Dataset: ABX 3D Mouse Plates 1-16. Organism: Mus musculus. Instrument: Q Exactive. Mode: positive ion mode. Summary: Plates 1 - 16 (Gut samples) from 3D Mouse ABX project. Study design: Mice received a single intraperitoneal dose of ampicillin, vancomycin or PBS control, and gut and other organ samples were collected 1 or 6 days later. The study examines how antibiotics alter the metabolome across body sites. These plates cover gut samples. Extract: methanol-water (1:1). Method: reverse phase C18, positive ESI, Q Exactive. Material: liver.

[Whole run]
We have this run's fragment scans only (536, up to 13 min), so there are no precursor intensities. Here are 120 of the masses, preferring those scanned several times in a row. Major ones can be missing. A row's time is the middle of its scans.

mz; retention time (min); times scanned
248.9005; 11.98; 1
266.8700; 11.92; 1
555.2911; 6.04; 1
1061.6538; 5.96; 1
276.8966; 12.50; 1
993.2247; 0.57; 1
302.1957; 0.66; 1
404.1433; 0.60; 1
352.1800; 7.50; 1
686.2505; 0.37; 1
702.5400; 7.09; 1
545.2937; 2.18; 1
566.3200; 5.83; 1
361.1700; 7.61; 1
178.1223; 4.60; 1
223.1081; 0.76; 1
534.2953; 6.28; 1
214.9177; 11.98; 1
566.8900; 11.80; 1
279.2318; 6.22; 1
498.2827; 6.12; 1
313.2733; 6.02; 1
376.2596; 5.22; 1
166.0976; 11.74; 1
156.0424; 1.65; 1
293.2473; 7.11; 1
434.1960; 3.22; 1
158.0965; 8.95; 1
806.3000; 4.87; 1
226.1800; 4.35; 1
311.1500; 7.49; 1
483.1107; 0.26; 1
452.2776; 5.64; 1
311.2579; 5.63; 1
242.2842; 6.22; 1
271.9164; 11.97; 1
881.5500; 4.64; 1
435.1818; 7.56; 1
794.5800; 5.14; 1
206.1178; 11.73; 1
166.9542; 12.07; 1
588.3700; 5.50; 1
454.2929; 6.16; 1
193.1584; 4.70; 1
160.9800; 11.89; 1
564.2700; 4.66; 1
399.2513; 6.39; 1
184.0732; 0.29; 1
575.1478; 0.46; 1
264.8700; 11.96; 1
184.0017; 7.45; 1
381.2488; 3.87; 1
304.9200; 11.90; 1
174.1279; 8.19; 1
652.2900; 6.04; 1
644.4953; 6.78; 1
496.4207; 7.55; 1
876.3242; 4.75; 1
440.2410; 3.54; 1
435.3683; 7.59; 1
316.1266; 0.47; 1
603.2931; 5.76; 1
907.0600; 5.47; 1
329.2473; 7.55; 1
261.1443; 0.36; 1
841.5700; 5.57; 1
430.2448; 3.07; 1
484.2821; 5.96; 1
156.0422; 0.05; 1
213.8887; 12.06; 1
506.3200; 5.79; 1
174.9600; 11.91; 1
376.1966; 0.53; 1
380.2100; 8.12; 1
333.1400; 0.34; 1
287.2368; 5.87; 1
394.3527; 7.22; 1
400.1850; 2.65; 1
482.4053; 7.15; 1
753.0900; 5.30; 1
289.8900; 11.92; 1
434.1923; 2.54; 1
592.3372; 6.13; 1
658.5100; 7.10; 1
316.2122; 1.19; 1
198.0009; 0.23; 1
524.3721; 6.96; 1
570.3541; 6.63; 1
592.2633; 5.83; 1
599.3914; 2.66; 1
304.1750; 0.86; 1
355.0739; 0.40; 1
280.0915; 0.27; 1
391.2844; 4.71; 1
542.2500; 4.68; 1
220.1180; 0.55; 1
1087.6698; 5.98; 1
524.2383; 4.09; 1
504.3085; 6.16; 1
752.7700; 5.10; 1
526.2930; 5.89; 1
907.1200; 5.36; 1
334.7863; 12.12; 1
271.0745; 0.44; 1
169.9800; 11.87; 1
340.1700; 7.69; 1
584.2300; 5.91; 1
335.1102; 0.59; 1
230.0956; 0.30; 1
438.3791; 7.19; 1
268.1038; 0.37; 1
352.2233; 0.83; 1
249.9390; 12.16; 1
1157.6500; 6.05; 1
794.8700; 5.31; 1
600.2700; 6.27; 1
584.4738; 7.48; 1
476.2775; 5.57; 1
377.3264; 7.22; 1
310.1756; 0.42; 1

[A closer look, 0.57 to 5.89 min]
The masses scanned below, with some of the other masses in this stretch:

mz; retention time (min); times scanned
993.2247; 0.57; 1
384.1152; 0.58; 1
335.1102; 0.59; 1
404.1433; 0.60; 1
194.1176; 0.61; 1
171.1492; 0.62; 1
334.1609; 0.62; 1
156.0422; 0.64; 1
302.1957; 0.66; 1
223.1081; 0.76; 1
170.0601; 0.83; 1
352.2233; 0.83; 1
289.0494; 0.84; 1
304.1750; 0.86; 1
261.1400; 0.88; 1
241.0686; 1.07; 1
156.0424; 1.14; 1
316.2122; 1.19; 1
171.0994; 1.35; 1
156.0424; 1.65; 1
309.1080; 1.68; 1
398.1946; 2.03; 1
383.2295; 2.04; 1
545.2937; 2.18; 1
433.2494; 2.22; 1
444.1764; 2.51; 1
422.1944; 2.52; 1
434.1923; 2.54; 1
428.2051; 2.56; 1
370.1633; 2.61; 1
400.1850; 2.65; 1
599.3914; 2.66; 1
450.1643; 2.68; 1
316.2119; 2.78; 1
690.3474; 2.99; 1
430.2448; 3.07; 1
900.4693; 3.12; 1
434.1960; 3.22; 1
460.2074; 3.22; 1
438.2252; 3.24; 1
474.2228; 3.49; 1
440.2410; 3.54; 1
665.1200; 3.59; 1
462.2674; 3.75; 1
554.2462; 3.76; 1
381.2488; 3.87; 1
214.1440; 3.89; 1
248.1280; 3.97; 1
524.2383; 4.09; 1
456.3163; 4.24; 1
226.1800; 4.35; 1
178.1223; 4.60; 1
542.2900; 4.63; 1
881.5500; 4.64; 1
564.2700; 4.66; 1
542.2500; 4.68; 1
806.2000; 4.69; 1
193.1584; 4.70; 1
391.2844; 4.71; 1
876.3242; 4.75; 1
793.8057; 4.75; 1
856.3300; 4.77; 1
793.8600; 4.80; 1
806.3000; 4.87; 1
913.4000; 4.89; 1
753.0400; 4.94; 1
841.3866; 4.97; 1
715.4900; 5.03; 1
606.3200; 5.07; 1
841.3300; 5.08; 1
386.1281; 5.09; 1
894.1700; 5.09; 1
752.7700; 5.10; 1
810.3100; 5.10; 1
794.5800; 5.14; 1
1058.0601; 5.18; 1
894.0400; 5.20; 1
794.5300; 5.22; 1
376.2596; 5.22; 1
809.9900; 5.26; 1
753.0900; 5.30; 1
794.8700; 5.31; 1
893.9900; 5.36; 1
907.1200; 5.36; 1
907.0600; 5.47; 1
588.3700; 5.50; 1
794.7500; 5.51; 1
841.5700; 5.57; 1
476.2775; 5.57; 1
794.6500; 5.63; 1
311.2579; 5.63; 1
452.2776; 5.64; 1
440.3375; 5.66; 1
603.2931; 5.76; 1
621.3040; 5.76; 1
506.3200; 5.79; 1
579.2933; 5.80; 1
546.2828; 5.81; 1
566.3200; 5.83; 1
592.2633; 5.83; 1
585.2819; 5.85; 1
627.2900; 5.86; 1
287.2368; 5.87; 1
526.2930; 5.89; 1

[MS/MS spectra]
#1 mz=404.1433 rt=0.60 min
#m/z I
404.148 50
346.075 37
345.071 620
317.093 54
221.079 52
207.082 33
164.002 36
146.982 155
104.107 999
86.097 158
C17H23N3NaO7+; most likely C17H23N3O7 as [M+Na]+. No structure assigned. This ion alone may not settle the call.
Fragment ions: m/z 404.148 C17H23N3NaO7+ (precursor); m/z 221.079 C10H14NaO4+; m/z 104.107 C5H14NO+; m/z 86.097 C5H12N+

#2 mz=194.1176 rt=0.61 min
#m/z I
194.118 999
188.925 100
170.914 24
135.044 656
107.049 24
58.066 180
[M]+ of C11H16NO2; best candidate, uncertain: (4-carboxyphenyl)methyl-trimethylazanium, C[N+](C)(C)Cc1ccc(C(=O)O)cc1.
Possible structures for C11H16NO2 [M]+ (probability): 57% (4-carboxyphenyl)methyl-trimethylazanium, C[N+](C)(C)Cc1ccc(C(=O)O)cc1; 6% (3-carboxyphenyl)methyl-trimethylazanium, C[N+](C)(C)Cc1cccc(C(=O)O)c1; 37% other
Fragment ions: m/z 194.118 C11H16NO2+ (precursor); m/z 135.044 C8H7O2+ loss of C3H9N; m/z 58.066 C3H8N+

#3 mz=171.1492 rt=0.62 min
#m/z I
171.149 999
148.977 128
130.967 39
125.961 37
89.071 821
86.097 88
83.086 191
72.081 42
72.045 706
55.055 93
C9H19N2O+; most likely C9H18N2O as [M+H]+. No structure assigned.
Possible structures for C9H18N2O [M+H]+ (probability): 28% 3-Cyclohexyl-1,1-dimethylurea, CN(C)C(=O)NC1CCCCC1; 72% other
Fragment ions: m/z 171.149 C9H19N2O+ (precursor); m/z 89.071 C3H9N2O+ loss of C6H10; m/z 86.097 C5H12N+ loss of C4H7NO; m/z 83.086 C6H11+ loss of C3H8N2O; m/z 72.081 C4H10N+ loss of C5H9NO; m/z 72.045 C3H6NO+ loss of C6H13N; m/z 55.055 C4H7+

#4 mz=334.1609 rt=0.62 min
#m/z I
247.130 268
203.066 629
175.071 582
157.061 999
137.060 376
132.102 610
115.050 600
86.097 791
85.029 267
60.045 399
Tentatively Ser-Asp-Leu, CC(C)CC(NC(=O)C(CC(=O)O)NC(=O)C(N)CO)C(=O)O or a related isomer (C13H23N3O7, [M+H]+).
Possible structures for C13H23N3O7 [M+H]+ (probability): 23% Ser-Asp-Leu, CC(C)CC(NC(=O)C(CC(=O)O)NC(=O)C(N)CO)C(=O)O; 8% Ser-Asp-Ile, CCC(C)C(NC(=O)C(CC(=O)O)NC(=O)C(N)CO)C(=O)O; 69% other
Fragment ions: m/z 247.130 C10H19N2O5+ loss of C3H5NO2; m/z 203.066 C7H11N2O5+; m/z 175.071 C6H11N2O4+; m/z 157.061 C6H9N2O3+; m/z 137.060 C8H9O2+; m/z 132.102 C6H14NO2+; m/z 115.050 C4H7N2O2+; m/z 86.097 C5H12N+; m/z 85.029 C4H5O2+; m/z 60.045 C2H6NO+

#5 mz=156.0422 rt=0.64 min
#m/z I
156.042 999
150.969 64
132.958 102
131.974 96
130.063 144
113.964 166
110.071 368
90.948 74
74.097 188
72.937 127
Reads as inorganic or metal-containing ion. A better scan would help confirm this.

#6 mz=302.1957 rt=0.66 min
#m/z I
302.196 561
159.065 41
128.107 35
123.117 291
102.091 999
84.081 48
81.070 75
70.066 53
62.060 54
[M+H]+ of C15H27NO5; best candidate, uncertain: CC1(C)CC(OC(=O)CCC(=O)O)CC(C)(C)N1CCO.
Possible structures for C15H27NO5 [M+H]+ (probability): 64% CC1(C)CC(OC(=O)CCC(=O)O)CC(C)(C)N1CCO; 5% CC1(C)CC(O)CC(C)(C)N1CCOC(=O)CCC(=O)O; 4% CCON1C(C)(C)CC(OC(=O)CCC(=O)O)CC1(C)C; 3% CC(O)N1C(C)(C)CC(OC(=O)CCC(=O)O)CC1(C)C; 24% other
Fragment ions: m/z 302.196 C15H28NO5+ (precursor); m/z 159.065 C7H11O4+; m/z 123.117 C9H15+; m/z 102.091 C5H12NO+; m/z 84.081 C5H10N+; m/z 81.070 C6H9+; m/z 70.066 C4H8N+; m/z 62.060 C2H8NO+

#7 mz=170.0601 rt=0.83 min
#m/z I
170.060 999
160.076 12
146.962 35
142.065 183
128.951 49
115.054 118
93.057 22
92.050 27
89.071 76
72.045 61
[M+H-H2O]+ of C11H9NO2; best candidate, uncertain: Indoleacrylic acid, O=C(O)C=Cc1c[nH]c2ccccc12.
Possible structures for C11H9NO2 [M+H-H2O]+ (probability): 61% Indoleacrylic acid, O=C(O)C=Cc1c[nH]c2ccccc12; 8% 3-amino-2-naphthoic acid, Nc1cc2ccccc2cc1C(=O)O; 31% other
Fragment ions: m/z 170.060 C11H8NO+ (precursor); m/z 142.065 C10H8N+ loss of CO; m/z 115.054 C9H7+ loss of C2HNO

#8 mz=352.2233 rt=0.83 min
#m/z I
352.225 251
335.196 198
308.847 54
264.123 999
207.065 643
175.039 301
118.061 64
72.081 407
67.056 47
C18H30N3O4+; most likely C18H29N3O4 as [M+H]+. No structure assigned.
Possible structures for C18H29N3O4 [M+H]+ (probability): 19% COc1cc(C=CC(=O)NCCCCNCCCN)cc(OC)c1O; 14% COc1cc(C=CC(=O)NCCCNCCCCN)cc(OC)c1O (in silico); 67% other
Fragment ions: m/z 352.225 C18H30N3O4+ (precursor); m/z 335.196 C18H27N2O4+ loss of NH3; m/z 264.123 C14H18NO4+ loss of C4H12N2; m/z 207.065 C11H11O4+; m/z 175.039 C10H7O3+; m/z 118.061 C3H8N3O2+; m/z 72.081 C4H10N+

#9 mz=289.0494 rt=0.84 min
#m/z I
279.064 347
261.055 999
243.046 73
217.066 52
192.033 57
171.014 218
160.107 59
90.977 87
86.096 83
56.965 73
Precursor loses CO to 261.055. Fragments with one fitting formula: 86.096 C5H12N+.

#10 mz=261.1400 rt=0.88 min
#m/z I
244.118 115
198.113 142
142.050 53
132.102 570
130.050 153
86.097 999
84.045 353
Fragments with one fitting formula: 132.102 C6H14NO2+, 86.097 C5H12N+, 84.045 C4H6NO+.

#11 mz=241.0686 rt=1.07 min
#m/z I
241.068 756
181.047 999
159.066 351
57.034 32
Likely triacetin, CC(=O)OCC(COC(C)=O)OC(C)=O (C9H14O6, [M+Na]+). Class: Glycerolipids.
Possible structures for C9H14O6 [M+Na]+ (probability): 78% triacetin, CC(=O)OCC(COC(C)=O)OC(C)=O; 22% other
Fragment ions: m/z 241.068 C9H14NaO6+ (precursor); m/z 181.047 C7H10NaO4+ loss of C2H4O2; m/z 159.066 C7H11O4+ loss of C2H3NaO2

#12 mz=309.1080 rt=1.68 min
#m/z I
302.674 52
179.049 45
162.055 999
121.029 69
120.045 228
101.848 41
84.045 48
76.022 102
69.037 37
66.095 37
Likely 2-[(4-acetamidobenzoyl)amino]pentanedioic acid, CC(=O)Nc1ccc(C(=O)NC(CCC(=O)O)C(=O)O)cc1 (C14H16N2O6, [M+H]+).
Possible structures for C14H16N2O6 [M+H]+ (probability): 73% 2-[(4-acetamidobenzoyl)amino]pentanedioic acid, CC(=O)Nc1ccc(C(=O)NC(CCC(=O)O)C(=O)O)cc1; 27% other
Fragment ions: m/z 179.049 C13H7O+; m/z 162.055 C9H8NO2+ (piece *C(=O)c1ccc(NC(C)=O)cc1); m/z 121.029 C7H5O2+; m/z 120.045 C7H6NO+; m/z 84.045 C4H6NO+

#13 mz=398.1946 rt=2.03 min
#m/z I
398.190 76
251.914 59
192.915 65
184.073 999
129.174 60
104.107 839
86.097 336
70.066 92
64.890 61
C16H33NO8P+; most likely C16H32NO8P as [M+H]+. No structure assigned.
Possible structures for C16H32NO8P [M+H]+ (probability): 16% CCCC(=O)OCC(COP(=O)([O-])OCC[N+](C)(C)C)OC(=O)CCC; 7% CCCCCC(=O)OCC(COP(=O)([O-])OCC[N+](C)(C)C)OC(C)=O; 77% other
Fragment ions: m/z 398.190 C16H33NO8P+ (precursor); m/z 184.073 C5H15NO4P+; m/z 104.107 C5H14NO+; m/z 86.097 C5H12N+; m/z 70.066 C4H8N+

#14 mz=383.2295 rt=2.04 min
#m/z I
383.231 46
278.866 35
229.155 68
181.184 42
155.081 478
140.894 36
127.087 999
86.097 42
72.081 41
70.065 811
C18H31N4O5+; most likely C18H30N4O5 as [M+H]+. No structure assigned.
Possible structures for C18H30N4O5 [M+H]+ (probability): 10% CC(C)CC(NC(=O)C1CCCN1C(=O)C1CCCN1C(=O)CN)C(=O)O (in silico); 6% CCC(C)C(NC(=O)C1CCCN1C(=O)C1CCCN1C(=O)CN)C(=O)O (in silico); 84% other
Fragment ions: m/z 383.231 C18H31N4O5+ (precursor); m/z 229.155 C11H21N2O3+; m/z 155.081 C7H11N2O2+; m/z 127.087 C6H11N2O+; m/z 86.097 C5H12N+; m/z 72.081 C4H10N+; m/z 70.065 C4H8N+

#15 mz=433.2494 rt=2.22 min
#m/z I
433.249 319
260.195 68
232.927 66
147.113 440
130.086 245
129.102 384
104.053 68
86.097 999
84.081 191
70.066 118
C19H37N4O5S+; most likely C19H36N4O5S as [M+H]+. No structure assigned.
Fragment ions: m/z 433.249 C19H37N4O5S+ (precursor); m/z 147.113 C6H15N2O2+; m/z 130.086 C6H12NO2+; m/z 129.102 C6H13N2O+; m/z 104.053 C4H10NS+; m/z 86.097 C5H12N+; m/z 84.081 C5H10N+; m/z 70.066 C4H8N+

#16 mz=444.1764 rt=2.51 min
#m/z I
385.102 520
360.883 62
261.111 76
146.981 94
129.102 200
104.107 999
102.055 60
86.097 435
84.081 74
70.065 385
Precursor loses C3H9N to 385.102. Ranked ion formulas (unconfirmed): C22H26N3O7+ 0.81. Top candidate: [M+H]+ of C22H25N3O7. If C22H26N3O7+: assigned ions: 385.102 C19H17N2O7+, 129.102 C6H13N2O+, 104.107 C5H14NO+, 102.055 C4H8NO2+, 86.097 C5H12N+, 84.081 C5H10N+, 70.065 C4H8N+.

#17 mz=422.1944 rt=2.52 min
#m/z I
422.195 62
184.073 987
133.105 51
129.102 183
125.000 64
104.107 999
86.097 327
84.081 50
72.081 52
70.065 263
Fragments with one fitting formula: 129.102 C6H13N2O+, 104.107 C5H14NO+, 86.097 C5H12N+, 72.081 C4H10N+, 70.065 C4H8N+.

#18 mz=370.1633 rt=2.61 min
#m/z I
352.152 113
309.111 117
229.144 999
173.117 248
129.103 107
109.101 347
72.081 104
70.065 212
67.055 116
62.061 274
Tentatively the lipid LPE 9:1;O (C14H28NO8P, [M+H]+).
Fragment ions: m/z 352.152 C14H27NO7P+ loss of H2O; m/z 309.111 C12H22O7P+ loss of C2H7NO; m/z 229.144 C12H21O4+; m/z 173.117 C9H17O3+; m/z 109.101 C8H13+; m/z 72.081 C4H10N+; m/z 70.065 C4H8N+; m/z 67.055 C5H7+; m/z 62.061 C2H8NO+

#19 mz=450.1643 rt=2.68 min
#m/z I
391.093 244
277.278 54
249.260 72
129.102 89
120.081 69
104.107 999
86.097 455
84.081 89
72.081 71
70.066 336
Fragments with one fitting formula: 120.081 C8H10N+, 104.107 C5H14NO+, 86.097 C5H12N+, 84.081 C5H10N+, 72.081 C4H10N+, 70.066 C4H8N+.

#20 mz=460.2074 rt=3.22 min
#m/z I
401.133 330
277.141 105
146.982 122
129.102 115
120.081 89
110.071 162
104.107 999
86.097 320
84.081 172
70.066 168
C19H36NNaO8P+; most likely C19H36NO8P as [M+Na]+. No structure assigned. Class: Glycerophospholipids.
Fragment ions: m/z 401.133 C16H27NaO8P+ loss of C3H9N; m/z 277.141 C14H22NaO4+; m/z 146.982 C2H5NaO4P+; m/z 120.081 C8H10N+; m/z 104.107 C5H14NO+; m/z 86.097 C5H12N+; m/z 84.081 C5H10N+; m/z 70.066 C4H8N+

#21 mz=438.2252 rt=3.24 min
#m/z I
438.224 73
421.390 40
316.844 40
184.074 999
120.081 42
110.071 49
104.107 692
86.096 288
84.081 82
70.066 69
Elutes with scan 20, and the two masses fit one molecule, C19H36NO8P, as [M+Na]+ there and [M+H]+ here. The ion is then C19H37NO8P+.
Fragment ions: m/z 438.224 C19H37NO8P+ (precursor); m/z 184.074 C5H15NO4P+; m/z 120.081 C8H10N+; m/z 104.107 C5H14NO+; m/z 86.096 C5H12N+; m/z 84.081 C5H10N+; m/z 70.066 C4H8N+

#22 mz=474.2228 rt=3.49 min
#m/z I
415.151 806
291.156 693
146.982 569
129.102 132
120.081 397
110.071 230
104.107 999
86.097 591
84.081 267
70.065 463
C20H38NNaO8P+; most likely C20H38NO8P as [M+Na]+. No structure assigned. This ion alone may not settle the call.
Fragment ions: m/z 415.151 C17H29NaO8P+ loss of C3H9N; m/z 291.156 C15H24NaO4+; m/z 146.982 C2H5NaO4P+; m/z 120.081 C8H10N+; m/z 104.107 C5H14NO+; m/z 86.097 C5H12N+; m/z 84.081 C5H10N+; m/z 70.065 C4H8N+

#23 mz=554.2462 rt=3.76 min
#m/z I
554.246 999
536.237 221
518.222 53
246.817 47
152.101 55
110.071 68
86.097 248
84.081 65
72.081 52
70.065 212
Ion C31H30F2N7O+; neutral C31H29F2N7O, RDBE 20; structure open.
Fragment ions: m/z 554.246 C31H30F2N7O+ (precursor); m/z 536.237 C31H28F2N7+ loss of H2O; m/z 518.222 C31H27FN6O+•; m/z 110.071 C5H8N3+; m/z 86.097 C5H12N+; m/z 84.081 C5H10N+; m/z 72.081 C4H10N+; m/z 70.065 C4H8N+

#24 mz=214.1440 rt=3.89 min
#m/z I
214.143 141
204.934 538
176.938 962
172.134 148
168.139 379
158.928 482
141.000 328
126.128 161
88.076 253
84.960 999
The ion is C11H20NO3+. A better scan would help confirm this. Much of the strong signal is not assigned to this ion.

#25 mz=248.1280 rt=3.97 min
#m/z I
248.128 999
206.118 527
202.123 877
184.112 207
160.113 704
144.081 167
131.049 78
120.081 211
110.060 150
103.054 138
C14H18NO3+; most likely C14H17NO3 as [M+H]+. No structure assigned.
Possible structures for C14H17NO3 [M+H]+ (probability): 44% 2-(4-oxopent-2-en-2-ylamino)-3-phenylpropanoic acid, CC(=O)C=C(C)NC(Cc1ccccc1)C(=O)O; 56% other
Fragment ions: m/z 248.128 C14H18NO3+ (precursor); m/z 206.118 C12H16NO2+ loss of C2H2O; m/z 202.123 C13H16NO+ loss of CH2O2; m/z 184.112 C13H14N+ loss of CH2O2 + H2O; m/z 160.113 C11H14N+ loss of C3H4O3; m/z 144.081 C10H10N+; m/z 131.049 C9H7O+; m/z 120.081 C8H10N+; m/z 110.060 C6H8NO+; m/z 103.054 C8H7+

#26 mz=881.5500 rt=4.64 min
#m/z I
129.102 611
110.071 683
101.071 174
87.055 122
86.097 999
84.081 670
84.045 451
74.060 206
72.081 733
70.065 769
Fragments with one fitting formula: 129.102 C6H13N2O+, 110.071 C5H8N3+, 101.071 C4H9N2O+, 87.055 C3H7N2O+, 86.097 C5H12N+, 84.081 C5H10N+, 84.045 C4H6NO+, 74.060 C3H8NO+, 72.081 C4H10N+, 70.065 C4H8N+.

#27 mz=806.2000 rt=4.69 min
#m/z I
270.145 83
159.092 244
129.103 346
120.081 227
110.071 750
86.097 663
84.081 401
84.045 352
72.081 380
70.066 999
Fragments with one fitting formula: 159.092 C10H11N2+, 129.103 C6H13N2O+, 120.081 C8H10N+, 110.071 C5H8N3+, 86.097 C5H12N+, 84.081 C5H10N+, 84.045 C4H6NO+, 72.081 C4H10N+, 70.066 C4H8N+.

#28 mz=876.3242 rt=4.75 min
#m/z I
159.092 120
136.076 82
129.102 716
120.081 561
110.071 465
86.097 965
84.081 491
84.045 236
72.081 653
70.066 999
Fragments with one fitting formula: 159.092 C10H11N2+, 136.076 C8H10NO+, 129.102 C6H13N2O+, 120.081 C8H10N+, 110.071 C5H8N3+, 86.097 C5H12N+, 84.081 C5H10N+, 84.045 C4H6NO+, 72.081 C4H10N+, 70.066 C4H8N+.

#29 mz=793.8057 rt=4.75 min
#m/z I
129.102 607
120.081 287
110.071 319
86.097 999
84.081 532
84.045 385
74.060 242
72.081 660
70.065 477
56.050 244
Fragments with one fitting formula: 129.102 C6H13N2O+, 120.081 C8H10N+, 110.071 C5H8N3+, 86.097 C5H12N+, 84.081 C5H10N+, 84.045 C4H6NO+, 74.060 C3H8NO+, 72.081 C4H10N+, 70.065 C4H8N+, 56.050 C3H6N+.

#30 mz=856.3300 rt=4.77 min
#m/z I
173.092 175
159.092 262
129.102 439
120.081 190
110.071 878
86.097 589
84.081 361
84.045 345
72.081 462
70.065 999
Fragments with one fitting formula: 173.092 C7H13N2O3+, 159.092 C10H11N2+, 129.102 C6H13N2O+, 120.081 C8H10N+, 110.071 C5H8N3+, 86.097 C5H12N+, 84.081 C5H10N+, 84.045 C4H6NO+, 72.081 C4H10N+, 70.065 C4H8N+.

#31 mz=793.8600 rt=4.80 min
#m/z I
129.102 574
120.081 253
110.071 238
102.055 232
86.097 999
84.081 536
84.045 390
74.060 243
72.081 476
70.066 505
Fragments with one fitting formula: 129.102 C6H13N2O+, 120.081 C8H10N+, 110.071 C5H8N3+, 102.055 C4H8NO2+, 86.097 C5H12N+, 84.081 C5H10N+, 84.045 C4H6NO+, 74.060 C3H8NO+, 72.081 C4H10N+, 70.066 C4H8N+.

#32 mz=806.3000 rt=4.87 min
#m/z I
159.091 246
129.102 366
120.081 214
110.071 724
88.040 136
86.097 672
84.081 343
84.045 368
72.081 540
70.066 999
Fragments with one fitting formula: 159.091 C10H11N2+, 129.102 C6H13N2O+, 120.081 C8H10N+, 110.071 C5H8N3+, 88.040 C3H6NO2+, 86.097 C5H12N+, 84.081 C5H10N+, 84.045 C4H6NO+, 72.081 C4H10N+, 70.066 C4H8N+.

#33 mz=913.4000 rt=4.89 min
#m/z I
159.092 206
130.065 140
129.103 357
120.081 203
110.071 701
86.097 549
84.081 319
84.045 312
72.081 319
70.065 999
Fragments with one fitting formula: 159.092 C10H11N2+, 130.065 C9H8N+, 129.103 C6H13N2O+, 120.081 C8H10N+, 110.071 C5H8N3+, 86.097 C5H12N+, 84.081 C5H10N+, 84.045 C4H6NO+, 72.081 C4H10N+, 70.065 C4H8N+.

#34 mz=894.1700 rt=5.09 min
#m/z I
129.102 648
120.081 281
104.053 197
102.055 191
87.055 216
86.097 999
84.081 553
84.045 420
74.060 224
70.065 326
Fragments with one fitting formula: 129.102 C6H13N2O+, 120.081 C8H10N+, 102.055 C4H8NO2+, 87.055 C3H7N2O+, 86.097 C5H12N+, 84.081 C5H10N+, 84.045 C4H6NO+, 74.060 C3H8NO+, 70.065 C4H8N+.

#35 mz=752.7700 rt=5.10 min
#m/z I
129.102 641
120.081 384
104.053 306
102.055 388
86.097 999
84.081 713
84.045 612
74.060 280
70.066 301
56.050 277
Fragments with one fitting formula: 129.102 C6H13N2O+, 120.081 C8H10N+, 102.055 C4H8NO2+, 86.097 C5H12N+, 84.081 C5H10N+, 84.045 C4H6NO+, 74.060 C3H8NO+, 70.066 C4H8N+, 56.050 C3H6N+.

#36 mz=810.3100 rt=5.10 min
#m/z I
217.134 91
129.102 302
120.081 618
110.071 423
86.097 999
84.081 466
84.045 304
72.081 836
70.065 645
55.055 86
Fragments with one fitting formula: 129.102 C6H13N2O+, 120.081 C8H10N+, 110.071 C5H8N3+, 86.097 C5H12N+, 84.081 C5H10N+, 84.045 C4H6NO+, 72.081 C4H10N+, 70.065 C4H8N+, 55.055 C4H7+.

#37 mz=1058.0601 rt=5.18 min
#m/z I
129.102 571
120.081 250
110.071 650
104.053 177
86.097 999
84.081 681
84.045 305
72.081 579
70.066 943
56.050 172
Fragments with one fitting formula: 129.102 C6H13N2O+, 120.081 C8H10N+, 110.071 C5H8N3+, 86.097 C5H12N+, 84.081 C5H10N+, 84.045 C4H6NO+, 72.081 C4H10N+, 70.066 C4H8N+, 56.050 C3H6N+.

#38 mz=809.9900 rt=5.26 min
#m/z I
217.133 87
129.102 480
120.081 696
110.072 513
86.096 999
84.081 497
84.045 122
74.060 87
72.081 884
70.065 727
Fragments with one fitting formula: 120.081 C8H10N+, 110.072 C5H8N3+, 86.096 C5H12N+, 84.081 C5H10N+, 84.045 C4H6NO+, 74.060 C3H8NO+, 72.081 C4H10N+, 70.065 C4H8N+.

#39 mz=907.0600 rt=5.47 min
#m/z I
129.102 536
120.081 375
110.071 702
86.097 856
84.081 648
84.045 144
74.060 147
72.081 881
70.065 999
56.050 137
Fragments with one fitting formula: 129.102 C6H13N2O+, 120.081 C8H10N+, 110.071 C5H8N3+, 86.097 C5H12N+, 84.081 C5H10N+, 84.045 C4H6NO+, 74.060 C3H8NO+, 72.081 C4H10N+, 70.065 C4H8N+, 56.050 C3H6N+.

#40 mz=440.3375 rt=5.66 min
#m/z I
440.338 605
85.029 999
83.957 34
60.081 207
The ion is C25H46NO5+.
Fragment ions: m/z 440.338 C25H46NO5+ (precursor); m/z 85.029 C4H5O2+; m/z 60.081 C3H10N+

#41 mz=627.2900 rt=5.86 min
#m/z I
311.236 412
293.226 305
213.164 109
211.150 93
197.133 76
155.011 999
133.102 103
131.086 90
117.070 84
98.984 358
Fragments with one fitting formula: 133.102 C10H13+, 131.086 C10H11+, 117.070 C9H9+.

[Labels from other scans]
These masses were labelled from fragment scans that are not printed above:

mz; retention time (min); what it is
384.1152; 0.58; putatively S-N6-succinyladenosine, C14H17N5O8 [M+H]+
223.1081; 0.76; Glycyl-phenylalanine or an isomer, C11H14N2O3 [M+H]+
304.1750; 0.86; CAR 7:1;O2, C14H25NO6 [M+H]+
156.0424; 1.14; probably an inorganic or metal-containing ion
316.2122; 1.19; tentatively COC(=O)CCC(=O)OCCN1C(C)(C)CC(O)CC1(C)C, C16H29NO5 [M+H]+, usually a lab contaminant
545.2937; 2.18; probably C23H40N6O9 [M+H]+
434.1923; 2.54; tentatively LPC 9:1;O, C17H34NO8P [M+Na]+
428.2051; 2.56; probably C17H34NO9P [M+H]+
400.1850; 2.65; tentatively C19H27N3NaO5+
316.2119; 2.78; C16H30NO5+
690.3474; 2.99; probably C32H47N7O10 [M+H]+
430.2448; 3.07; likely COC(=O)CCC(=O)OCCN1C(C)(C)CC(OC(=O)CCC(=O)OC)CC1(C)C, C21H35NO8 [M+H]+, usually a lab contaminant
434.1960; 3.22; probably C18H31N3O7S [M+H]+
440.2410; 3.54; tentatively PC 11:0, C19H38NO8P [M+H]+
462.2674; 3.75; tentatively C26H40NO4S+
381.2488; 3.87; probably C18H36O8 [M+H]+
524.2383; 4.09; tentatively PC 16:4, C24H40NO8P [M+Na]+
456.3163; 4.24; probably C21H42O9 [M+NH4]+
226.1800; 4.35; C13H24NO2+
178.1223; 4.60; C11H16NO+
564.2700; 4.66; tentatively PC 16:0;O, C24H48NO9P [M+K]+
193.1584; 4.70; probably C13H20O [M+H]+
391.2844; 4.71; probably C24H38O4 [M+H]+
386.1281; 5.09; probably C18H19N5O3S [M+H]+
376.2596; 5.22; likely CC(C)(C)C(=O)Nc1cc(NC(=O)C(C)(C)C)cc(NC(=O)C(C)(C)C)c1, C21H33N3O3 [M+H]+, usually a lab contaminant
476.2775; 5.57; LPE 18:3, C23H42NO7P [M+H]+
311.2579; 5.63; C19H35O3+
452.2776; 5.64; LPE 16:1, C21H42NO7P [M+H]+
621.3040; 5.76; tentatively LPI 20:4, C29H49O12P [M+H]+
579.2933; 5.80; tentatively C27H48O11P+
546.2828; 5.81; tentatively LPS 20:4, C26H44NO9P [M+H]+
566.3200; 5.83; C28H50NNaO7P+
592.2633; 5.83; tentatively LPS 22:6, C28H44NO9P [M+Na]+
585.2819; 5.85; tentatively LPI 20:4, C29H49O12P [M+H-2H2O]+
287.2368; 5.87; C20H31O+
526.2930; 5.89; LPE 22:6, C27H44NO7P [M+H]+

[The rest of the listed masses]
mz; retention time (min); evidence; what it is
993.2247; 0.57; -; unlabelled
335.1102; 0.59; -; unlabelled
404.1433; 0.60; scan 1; probably C17H23N3O7 [M+Na]+
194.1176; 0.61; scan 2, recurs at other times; tentatively (4-carboxyphenyl)methyl-trimethylazanium, C11H16NO2 [M]+, usually a lab contaminant (perhaps background, or a peak's tail)
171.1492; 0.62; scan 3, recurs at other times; probably C9H18N2O [M+H]+ (perhaps background, or a peak's tail)
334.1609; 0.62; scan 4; tentatively Ser-Asp-Leu or an isomer, C13H23N3O7 [M+H]+
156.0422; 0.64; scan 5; probably an inorganic or metal-containing ion
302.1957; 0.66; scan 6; tentatively CC1(C)CC(OC(=O)CCC(=O)O)CC(C)(C)N1CCO, C15H27NO5 [M+H]+, usually a lab contaminant
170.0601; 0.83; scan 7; tentatively Indoleacrylic acid, C11H9NO2 [M+H-H2O]+
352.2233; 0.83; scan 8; probably C18H29N3O4 [M+H]+
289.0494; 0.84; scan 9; unlabelled
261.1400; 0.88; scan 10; unlabelled
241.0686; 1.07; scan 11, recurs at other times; likely triacetin, C9H14O6 [M+Na]+ (perhaps background, or a peak's tail)
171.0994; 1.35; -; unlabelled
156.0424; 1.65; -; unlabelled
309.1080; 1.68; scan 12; likely 2-[(4-acetamidobenzoyl)amino]pentanedioic acid, C14H16N2O6 [M+H]+
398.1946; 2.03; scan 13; probably C16H32NO8P [M+H]+
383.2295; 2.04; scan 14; probably C18H30N4O5 [M+H]+
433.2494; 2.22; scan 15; probably C19H36N4O5S [M+H]+
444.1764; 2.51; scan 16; unlabelled
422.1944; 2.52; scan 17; unlabelled
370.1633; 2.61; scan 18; tentatively LPE 9:1;O, C14H28NO8P [M+H]+
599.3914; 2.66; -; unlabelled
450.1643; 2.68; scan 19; unlabelled
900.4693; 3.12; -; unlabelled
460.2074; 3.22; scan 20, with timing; probably [M+Na]+ of the molecule that gives 438.2252 (C19H36NO8P)
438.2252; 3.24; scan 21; probably C19H36NO8P [M+H]+
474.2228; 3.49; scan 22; probably C20H38NO8P [M+Na]+
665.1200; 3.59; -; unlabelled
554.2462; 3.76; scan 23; C31H30F2N7O+
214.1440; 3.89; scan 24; probably C11H20NO3+ (the spectrum may be mixed)
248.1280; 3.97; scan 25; probably C14H17NO3 [M+H]+
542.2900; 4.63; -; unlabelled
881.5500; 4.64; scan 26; unlabelled
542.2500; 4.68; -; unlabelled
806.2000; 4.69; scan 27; unlabelled
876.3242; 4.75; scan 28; unlabelled
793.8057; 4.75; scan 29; unlabelled
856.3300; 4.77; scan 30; unlabelled
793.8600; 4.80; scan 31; unlabelled
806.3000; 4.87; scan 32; unlabelled
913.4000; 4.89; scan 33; unlabelled
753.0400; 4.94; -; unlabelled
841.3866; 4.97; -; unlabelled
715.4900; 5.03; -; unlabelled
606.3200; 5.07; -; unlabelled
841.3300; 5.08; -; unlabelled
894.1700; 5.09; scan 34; unlabelled
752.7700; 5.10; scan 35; unlabelled
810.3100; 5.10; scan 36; unlabelled
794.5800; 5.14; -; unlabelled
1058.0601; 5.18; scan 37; unlabelled
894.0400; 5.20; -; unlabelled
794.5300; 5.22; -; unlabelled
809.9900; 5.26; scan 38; unlabelled
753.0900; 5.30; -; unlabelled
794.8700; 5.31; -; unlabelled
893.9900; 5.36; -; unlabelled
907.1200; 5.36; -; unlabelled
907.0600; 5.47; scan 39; unlabelled
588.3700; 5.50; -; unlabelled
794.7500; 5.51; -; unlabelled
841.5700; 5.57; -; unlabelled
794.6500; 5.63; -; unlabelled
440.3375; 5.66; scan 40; C25H46NO5+
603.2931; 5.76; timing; probably [M+H-H2O]+ of the molecule that gives 621.3040 (tentatively LPI 20:4)
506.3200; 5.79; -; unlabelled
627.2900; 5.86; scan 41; unlabelled

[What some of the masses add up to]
- At 3.24 min, 2 masses probably come from one molecule, C19H36NO8P: 438.2252 [M+H]+ and 460.2074 [M+Na]+.
- At 5.76 min, 2 masses probably come from one molecule, tentatively LPI 20:4 (C29H49O12P): 621.3040 [M+H]+ and 603.2931 [M+H-H2O]+.